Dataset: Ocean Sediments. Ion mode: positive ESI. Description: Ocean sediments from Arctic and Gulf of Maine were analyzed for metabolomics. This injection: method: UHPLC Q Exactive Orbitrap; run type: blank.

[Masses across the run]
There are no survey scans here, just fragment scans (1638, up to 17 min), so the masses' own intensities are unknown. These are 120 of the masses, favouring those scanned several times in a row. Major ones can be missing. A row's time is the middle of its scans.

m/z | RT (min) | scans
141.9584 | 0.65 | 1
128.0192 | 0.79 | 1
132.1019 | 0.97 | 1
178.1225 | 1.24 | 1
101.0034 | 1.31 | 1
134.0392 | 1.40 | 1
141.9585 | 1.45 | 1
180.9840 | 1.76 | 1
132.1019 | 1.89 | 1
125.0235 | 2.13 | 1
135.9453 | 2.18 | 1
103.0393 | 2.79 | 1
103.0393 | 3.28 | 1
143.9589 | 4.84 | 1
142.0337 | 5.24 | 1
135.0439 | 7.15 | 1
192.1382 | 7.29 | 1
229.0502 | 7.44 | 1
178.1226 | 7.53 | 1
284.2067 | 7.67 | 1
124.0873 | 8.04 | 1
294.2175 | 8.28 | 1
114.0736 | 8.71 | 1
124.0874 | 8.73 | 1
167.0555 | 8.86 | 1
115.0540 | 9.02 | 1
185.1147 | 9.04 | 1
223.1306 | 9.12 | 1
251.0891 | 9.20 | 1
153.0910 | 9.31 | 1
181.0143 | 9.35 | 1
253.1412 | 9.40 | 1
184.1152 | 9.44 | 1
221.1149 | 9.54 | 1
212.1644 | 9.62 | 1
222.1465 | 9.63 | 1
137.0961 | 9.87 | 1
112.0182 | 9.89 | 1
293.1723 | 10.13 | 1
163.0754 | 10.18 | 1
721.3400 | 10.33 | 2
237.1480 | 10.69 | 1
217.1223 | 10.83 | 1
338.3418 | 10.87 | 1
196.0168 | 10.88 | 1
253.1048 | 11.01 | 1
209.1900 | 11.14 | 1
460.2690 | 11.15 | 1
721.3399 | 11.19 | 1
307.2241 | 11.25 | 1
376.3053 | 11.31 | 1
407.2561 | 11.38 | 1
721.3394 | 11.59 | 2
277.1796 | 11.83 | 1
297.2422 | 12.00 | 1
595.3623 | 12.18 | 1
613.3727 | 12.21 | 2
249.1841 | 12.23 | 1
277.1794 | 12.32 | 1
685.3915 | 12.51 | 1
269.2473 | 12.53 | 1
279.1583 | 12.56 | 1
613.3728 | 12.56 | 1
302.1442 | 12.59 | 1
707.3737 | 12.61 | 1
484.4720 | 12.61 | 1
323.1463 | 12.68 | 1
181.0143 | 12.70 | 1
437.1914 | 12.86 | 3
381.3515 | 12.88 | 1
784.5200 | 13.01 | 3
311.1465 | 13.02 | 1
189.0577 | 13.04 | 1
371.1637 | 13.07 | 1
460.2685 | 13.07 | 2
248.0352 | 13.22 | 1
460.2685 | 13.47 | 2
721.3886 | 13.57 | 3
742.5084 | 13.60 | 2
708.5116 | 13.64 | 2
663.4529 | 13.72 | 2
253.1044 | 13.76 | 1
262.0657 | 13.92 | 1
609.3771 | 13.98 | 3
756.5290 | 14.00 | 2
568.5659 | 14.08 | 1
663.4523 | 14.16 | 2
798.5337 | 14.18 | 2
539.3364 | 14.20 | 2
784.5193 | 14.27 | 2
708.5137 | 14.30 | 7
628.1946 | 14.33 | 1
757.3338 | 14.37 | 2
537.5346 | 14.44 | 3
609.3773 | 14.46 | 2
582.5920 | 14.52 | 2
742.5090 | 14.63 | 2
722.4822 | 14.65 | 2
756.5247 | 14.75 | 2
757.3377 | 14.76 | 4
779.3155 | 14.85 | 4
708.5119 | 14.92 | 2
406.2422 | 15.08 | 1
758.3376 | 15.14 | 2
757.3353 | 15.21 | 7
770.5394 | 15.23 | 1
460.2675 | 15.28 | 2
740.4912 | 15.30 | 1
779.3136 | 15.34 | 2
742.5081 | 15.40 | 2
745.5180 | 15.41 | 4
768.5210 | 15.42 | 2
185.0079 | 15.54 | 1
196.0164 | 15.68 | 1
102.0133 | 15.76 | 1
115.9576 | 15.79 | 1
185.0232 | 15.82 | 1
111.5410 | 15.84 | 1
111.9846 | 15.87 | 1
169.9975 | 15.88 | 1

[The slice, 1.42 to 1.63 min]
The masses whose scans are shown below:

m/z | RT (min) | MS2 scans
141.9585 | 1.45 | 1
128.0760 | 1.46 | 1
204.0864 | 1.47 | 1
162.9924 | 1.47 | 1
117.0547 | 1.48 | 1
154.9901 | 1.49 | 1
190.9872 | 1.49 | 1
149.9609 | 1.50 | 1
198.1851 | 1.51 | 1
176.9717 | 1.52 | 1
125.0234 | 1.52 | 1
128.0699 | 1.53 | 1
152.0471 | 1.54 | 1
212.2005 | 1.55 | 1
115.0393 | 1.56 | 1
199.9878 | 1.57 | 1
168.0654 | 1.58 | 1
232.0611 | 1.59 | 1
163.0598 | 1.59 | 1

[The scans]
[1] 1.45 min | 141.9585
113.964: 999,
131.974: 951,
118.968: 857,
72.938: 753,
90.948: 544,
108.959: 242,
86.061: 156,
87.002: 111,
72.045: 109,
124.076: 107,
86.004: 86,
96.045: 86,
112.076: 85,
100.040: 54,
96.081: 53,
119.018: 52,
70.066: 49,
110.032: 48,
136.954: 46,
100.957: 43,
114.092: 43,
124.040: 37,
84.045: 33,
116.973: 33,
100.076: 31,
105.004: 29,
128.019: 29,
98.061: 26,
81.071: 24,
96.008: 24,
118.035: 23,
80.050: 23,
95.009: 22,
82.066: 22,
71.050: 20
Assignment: Reads as inorganic or metal-containing ion. Confidence 0.80.

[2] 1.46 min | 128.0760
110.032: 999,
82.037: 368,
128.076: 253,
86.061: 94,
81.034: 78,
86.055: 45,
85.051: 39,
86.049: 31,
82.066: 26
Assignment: No confident formula. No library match.

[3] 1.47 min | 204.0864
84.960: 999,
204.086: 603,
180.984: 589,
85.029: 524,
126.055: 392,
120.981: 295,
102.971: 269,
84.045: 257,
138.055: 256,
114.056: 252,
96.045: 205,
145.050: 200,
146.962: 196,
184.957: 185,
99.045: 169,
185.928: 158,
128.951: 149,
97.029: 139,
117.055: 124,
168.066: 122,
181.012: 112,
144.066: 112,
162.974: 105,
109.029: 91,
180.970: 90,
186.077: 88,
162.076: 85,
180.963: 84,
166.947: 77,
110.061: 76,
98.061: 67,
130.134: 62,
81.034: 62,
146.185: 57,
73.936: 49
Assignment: Mass differences fit 2 H2O to 168.066, C2H4O2 to 144.066. By mass alone: 162.076 C6H12NO4+, 145.050 C6H9O4+, 144.066 C6H10NO3+, 138.055 C7H8NO2+, 126.055 C6H8NO2+, 117.055 C5H9O3+, 99.045 C5H7O2+, 97.029 C5H5O2+, 85.029 C4H5O2+, 81.034 C5H5O+. No confident formula. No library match.

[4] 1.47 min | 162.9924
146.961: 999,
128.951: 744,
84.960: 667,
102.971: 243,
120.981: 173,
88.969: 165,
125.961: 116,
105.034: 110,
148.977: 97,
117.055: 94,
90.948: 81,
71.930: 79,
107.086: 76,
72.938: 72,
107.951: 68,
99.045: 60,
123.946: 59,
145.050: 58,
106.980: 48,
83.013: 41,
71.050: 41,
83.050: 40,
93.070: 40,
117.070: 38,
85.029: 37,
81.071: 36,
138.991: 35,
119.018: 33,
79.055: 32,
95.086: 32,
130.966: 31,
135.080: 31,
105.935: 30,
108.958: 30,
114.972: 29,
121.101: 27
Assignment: Reads as inorganic or metal-containing ion. Confidence 0.80.

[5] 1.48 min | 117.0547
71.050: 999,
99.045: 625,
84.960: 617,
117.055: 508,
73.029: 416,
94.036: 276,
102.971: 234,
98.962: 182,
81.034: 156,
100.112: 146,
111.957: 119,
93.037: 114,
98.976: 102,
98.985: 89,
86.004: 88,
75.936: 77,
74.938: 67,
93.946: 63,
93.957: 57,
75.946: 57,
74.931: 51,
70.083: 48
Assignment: Best ion formula, uncertain: C5H9O3+. This spectrum alone may not be enough to confirm it. Confidence 0.72.
Assigned peaks:
  71.050: C4H7O+ (loss of CH2O2)
  73.029: C3H5O2+ (loss of C2H4O)
  81.034: C5H5O+ (loss of 2 H2O)
  99.045: C5H7O2+ (loss of H2O)
  117.055: C5H9O3+ (precursor)

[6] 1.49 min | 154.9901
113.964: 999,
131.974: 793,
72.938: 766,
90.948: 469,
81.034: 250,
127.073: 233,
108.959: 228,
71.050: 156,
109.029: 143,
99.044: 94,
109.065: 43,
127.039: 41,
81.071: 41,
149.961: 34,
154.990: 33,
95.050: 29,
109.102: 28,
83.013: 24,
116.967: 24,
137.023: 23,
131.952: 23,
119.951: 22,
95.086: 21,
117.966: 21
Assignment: Reads as inorganic or metal-containing ion. Confidence 0.80.

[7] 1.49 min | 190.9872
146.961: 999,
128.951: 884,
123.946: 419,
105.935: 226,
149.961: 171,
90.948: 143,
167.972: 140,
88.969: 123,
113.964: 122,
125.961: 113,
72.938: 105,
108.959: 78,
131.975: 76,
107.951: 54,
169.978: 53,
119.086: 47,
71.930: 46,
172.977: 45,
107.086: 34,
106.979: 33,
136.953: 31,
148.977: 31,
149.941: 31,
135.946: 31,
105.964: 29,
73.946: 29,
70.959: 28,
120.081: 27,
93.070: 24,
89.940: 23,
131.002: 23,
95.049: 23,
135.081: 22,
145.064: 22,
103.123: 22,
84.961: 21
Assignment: Reads as inorganic or metal-containing ion. Confidence 0.80.

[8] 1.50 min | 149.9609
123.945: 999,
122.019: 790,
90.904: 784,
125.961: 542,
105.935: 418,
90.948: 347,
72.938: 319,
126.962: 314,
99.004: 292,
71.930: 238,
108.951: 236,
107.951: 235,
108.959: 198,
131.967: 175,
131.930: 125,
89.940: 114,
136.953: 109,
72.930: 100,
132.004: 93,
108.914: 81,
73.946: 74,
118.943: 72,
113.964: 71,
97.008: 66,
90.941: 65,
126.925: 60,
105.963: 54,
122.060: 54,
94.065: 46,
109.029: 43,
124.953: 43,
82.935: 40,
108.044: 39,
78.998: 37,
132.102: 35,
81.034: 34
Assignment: Reads as inorganic or metal-containing ion. Confidence 0.80.

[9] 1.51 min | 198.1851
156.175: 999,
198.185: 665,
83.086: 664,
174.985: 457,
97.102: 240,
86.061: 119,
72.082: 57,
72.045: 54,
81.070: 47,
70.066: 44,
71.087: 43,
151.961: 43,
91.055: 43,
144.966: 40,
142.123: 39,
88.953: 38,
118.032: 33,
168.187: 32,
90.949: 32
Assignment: C12H24NO+; most likely C12H23NO as [M+H]+. No structure assigned. Confidence 0.85.
Assigned peaks:
  70.066: C4H8N+
  71.087: C5H11+
  72.045: C3H6NO+
  72.082: C4H10N+
  81.070: C6H9+
  83.086: C6H11+
  86.061: C4H8NO+
  91.055: C7H7+
  97.102: C7H13+
  156.175: C10H22N+ (loss of C2H2O)
  198.185: C12H24NO+ (precursor)

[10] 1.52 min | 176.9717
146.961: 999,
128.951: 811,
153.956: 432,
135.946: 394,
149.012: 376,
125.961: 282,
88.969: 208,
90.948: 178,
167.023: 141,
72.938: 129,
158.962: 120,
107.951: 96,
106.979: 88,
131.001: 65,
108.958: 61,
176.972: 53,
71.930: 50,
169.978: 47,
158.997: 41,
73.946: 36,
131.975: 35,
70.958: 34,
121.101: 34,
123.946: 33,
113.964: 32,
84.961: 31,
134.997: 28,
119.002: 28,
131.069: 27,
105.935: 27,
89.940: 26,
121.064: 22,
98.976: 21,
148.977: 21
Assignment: Reads as inorganic or metal-containing ion. Confidence 0.80.

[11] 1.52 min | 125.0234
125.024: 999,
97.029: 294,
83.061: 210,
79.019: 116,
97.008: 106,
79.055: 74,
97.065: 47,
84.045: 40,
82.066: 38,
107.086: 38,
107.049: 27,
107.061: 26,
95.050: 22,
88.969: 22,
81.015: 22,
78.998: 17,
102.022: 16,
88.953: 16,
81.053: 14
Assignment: Best ion formula, uncertain: C6H5O3+.

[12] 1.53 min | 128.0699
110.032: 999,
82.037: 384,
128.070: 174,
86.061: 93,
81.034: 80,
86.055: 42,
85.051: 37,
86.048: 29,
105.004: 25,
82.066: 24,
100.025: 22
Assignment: By mass alone: 86.061 C4H8NO+, 81.034 C5H5O+. No confident formula. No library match.

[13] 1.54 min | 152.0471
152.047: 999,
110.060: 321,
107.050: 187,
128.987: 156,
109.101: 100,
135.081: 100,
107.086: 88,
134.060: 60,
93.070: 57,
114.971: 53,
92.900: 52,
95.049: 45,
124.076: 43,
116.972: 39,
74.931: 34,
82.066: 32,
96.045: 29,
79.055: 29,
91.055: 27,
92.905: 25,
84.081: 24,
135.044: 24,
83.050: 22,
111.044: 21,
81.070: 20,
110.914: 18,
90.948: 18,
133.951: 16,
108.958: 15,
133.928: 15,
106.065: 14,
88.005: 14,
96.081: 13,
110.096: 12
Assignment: By mass alone: 111.044 C6H7O2+, 107.050 C7H7O+, 96.045 C5H6NO+, 95.049 C6H7O+, 91.055 C7H7+, 84.081 C5H10N+, 83.050 C5H7O+, 79.055 C6H7+. No confident formula. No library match.

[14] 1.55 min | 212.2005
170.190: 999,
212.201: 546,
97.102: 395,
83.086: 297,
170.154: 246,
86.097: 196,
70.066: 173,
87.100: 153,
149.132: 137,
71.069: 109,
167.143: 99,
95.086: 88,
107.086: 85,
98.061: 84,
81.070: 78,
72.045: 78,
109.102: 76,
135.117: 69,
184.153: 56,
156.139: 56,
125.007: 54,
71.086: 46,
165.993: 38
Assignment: C13H26NO+; most likely C13H25NO as [M+H]+. No structure assigned. Confidence 0.82.
Assigned peaks:
  70.066: C4H8N+
  71.086: C5H11+
  72.045: C3H6NO+
  81.070: C6H9+
  83.086: C6H11+
  86.097: C5H12N+
  95.086: C7H11+
  97.102: C7H13+
  98.061: C5H8NO+
  107.086: C8H11+
  109.102: C8H13+
  135.117: C10H15+
  149.132: C11H17+
  156.139: C9H18NO+ (loss of C4H8)
  167.143: C11H19O+ (loss of C2H7N)
  170.154: C10H20NO+ (loss of C3H6)
  170.190: C11H24N+ (loss of C2H2O)
  212.201: C13H26NO+ (precursor)
Candidates for C13H25NO [M+H]+, with the chance of each:
  13% N-undec-10-enylacetamide, C=CCCCCCCCCCNC(C)=O
  87% none of these

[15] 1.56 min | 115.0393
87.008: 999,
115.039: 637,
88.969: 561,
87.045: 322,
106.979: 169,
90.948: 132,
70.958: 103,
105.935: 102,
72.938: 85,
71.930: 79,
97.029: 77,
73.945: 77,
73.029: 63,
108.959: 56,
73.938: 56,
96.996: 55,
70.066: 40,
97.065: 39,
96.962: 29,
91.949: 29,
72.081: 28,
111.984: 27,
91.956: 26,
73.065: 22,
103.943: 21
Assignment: Best ion formula, uncertain: C5H7O3+. This spectrum alone may not be enough to confirm it. Confidence 0.70.
Assigned peaks:
  73.029: C3H5O2+ (loss of C2H2O)
  87.008: C3H3O3+ (loss of C2H4)
  87.045: C4H7O2+ (loss of CO)
  97.029: C5H5O2+ (loss of H2O)
  115.039: C5H7O3+ (precursor)
Candidates for C5H6O3 [M+H]+, with the chance of each:
  7% 4-hydroxy-2,3-dihydropyran-6-one, O=C1C=C(O)CCO1
  4% 2,3-dihydro-1,4-dioxepin-5-one, O=C1C=COCCO1
  3% CC1=C(O)C(=O)CO1
  86% none of these

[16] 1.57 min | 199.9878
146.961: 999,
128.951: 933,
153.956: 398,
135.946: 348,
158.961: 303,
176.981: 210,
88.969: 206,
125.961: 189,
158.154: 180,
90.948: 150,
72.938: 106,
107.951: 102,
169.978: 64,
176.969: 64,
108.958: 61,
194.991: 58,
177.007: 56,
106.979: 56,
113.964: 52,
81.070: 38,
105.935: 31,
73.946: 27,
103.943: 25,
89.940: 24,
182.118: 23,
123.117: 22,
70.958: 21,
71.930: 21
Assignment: Reads as inorganic or metal-containing ion. Confidence 0.80.

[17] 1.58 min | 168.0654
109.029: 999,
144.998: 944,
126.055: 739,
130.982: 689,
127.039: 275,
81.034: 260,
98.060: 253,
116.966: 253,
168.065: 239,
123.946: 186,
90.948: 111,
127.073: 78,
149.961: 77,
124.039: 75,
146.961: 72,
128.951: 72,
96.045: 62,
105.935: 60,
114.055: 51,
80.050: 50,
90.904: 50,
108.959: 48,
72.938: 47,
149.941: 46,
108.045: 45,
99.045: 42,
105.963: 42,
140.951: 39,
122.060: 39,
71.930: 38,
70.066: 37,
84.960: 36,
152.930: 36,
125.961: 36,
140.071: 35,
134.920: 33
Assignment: Best ion formula, uncertain: C8H10NO3+. This spectrum alone may not be enough to confirm it. Confidence 0.81.
Assigned peaks:
  80.050: C5H6N+ (loss of C3H4O3)
  81.034: C5H5O+ (loss of C3H5NO2)
  96.045: C5H6NO+ (loss of C3H4O2)
  98.060: C5H8NO+ (loss of C3H2O2)
  99.045: C5H7O2+ (loss of C3H3NO)
  108.045: C6H6NO+ (loss of C2H4O2)
  109.029: C6H5O2+ (loss of C2H5NO)
  114.055: C5H8NO2+ (loss of C3H2O)
  124.039: C6H6NO2+ (loss of C2H4O)
  126.055: C6H8NO2+ (loss of C2H2O)
  127.039: C6H7O3+ (loss of C2H3N)
  168.065: C8H10NO3+ (precursor)

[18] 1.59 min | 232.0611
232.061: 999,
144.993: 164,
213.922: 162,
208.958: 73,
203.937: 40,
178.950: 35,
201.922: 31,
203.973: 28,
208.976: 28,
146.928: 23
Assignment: 3[N-Morpholino]propane sulfonic acid, O=S(=O)(O)CCCN1CCOCC1 or a close isomer (C7H15NO4S, [M+Na]+).

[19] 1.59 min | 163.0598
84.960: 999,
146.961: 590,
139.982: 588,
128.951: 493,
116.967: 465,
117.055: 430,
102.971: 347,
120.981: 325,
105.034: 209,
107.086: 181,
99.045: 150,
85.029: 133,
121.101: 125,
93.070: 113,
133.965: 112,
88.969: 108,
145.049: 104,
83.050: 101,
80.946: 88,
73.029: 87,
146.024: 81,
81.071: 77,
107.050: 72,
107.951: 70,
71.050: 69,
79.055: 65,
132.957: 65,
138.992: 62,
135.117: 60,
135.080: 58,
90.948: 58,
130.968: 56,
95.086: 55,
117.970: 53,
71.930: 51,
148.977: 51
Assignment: Best ion formula, uncertain: C6H11O5+. Much of the strong signal is not assigned to this ion.

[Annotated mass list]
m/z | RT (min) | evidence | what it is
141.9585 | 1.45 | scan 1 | probably an inorganic or metal-containing ion
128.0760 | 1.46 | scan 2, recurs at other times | not assigned (perhaps background, or a peak's tail)
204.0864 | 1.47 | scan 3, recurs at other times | not assigned (perhaps background, or a peak's tail)
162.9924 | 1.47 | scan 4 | probably an inorganic or metal-containing ion
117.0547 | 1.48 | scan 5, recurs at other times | tentatively C5H9O3+ (perhaps background, or a peak's tail)
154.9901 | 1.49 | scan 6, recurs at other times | probably an inorganic or metal-containing ion (perhaps background, or a peak's tail)
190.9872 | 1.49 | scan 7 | probably an inorganic or metal-containing ion
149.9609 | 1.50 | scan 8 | probably an inorganic or metal-containing ion
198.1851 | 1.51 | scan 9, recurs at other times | probably C12H23NO [M+H]+ (perhaps background, or a peak's tail)
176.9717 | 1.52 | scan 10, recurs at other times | probably an inorganic or metal-containing ion (perhaps background, or a peak's tail)
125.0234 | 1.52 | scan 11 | tentatively C6H5O3+
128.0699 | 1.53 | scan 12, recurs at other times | not assigned (perhaps background, or a peak's tail)
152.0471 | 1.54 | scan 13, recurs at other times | not assigned (perhaps background, or a peak's tail)
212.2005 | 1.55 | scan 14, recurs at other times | probably C13H25NO [M+H]+ (perhaps background, or a peak's tail)
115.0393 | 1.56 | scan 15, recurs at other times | tentatively C5H7O3+ (perhaps background, or a peak's tail)
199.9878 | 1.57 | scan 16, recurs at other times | probably an inorganic or metal-containing ion (perhaps background, or a peak's tail)
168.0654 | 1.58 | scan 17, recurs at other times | tentatively C8H10NO3+ (perhaps background, or a peak's tail)
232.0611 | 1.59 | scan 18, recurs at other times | likely 3[N-Morpholino]propane sulfonic acid or an isomer, C7H15NO4S [M+Na]+, usually a lab contaminant (perhaps background, or a peak's tail)
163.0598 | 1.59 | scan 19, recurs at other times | tentatively C6H11O5+ (the spectrum may be mixed) (perhaps background, or a peak's tail)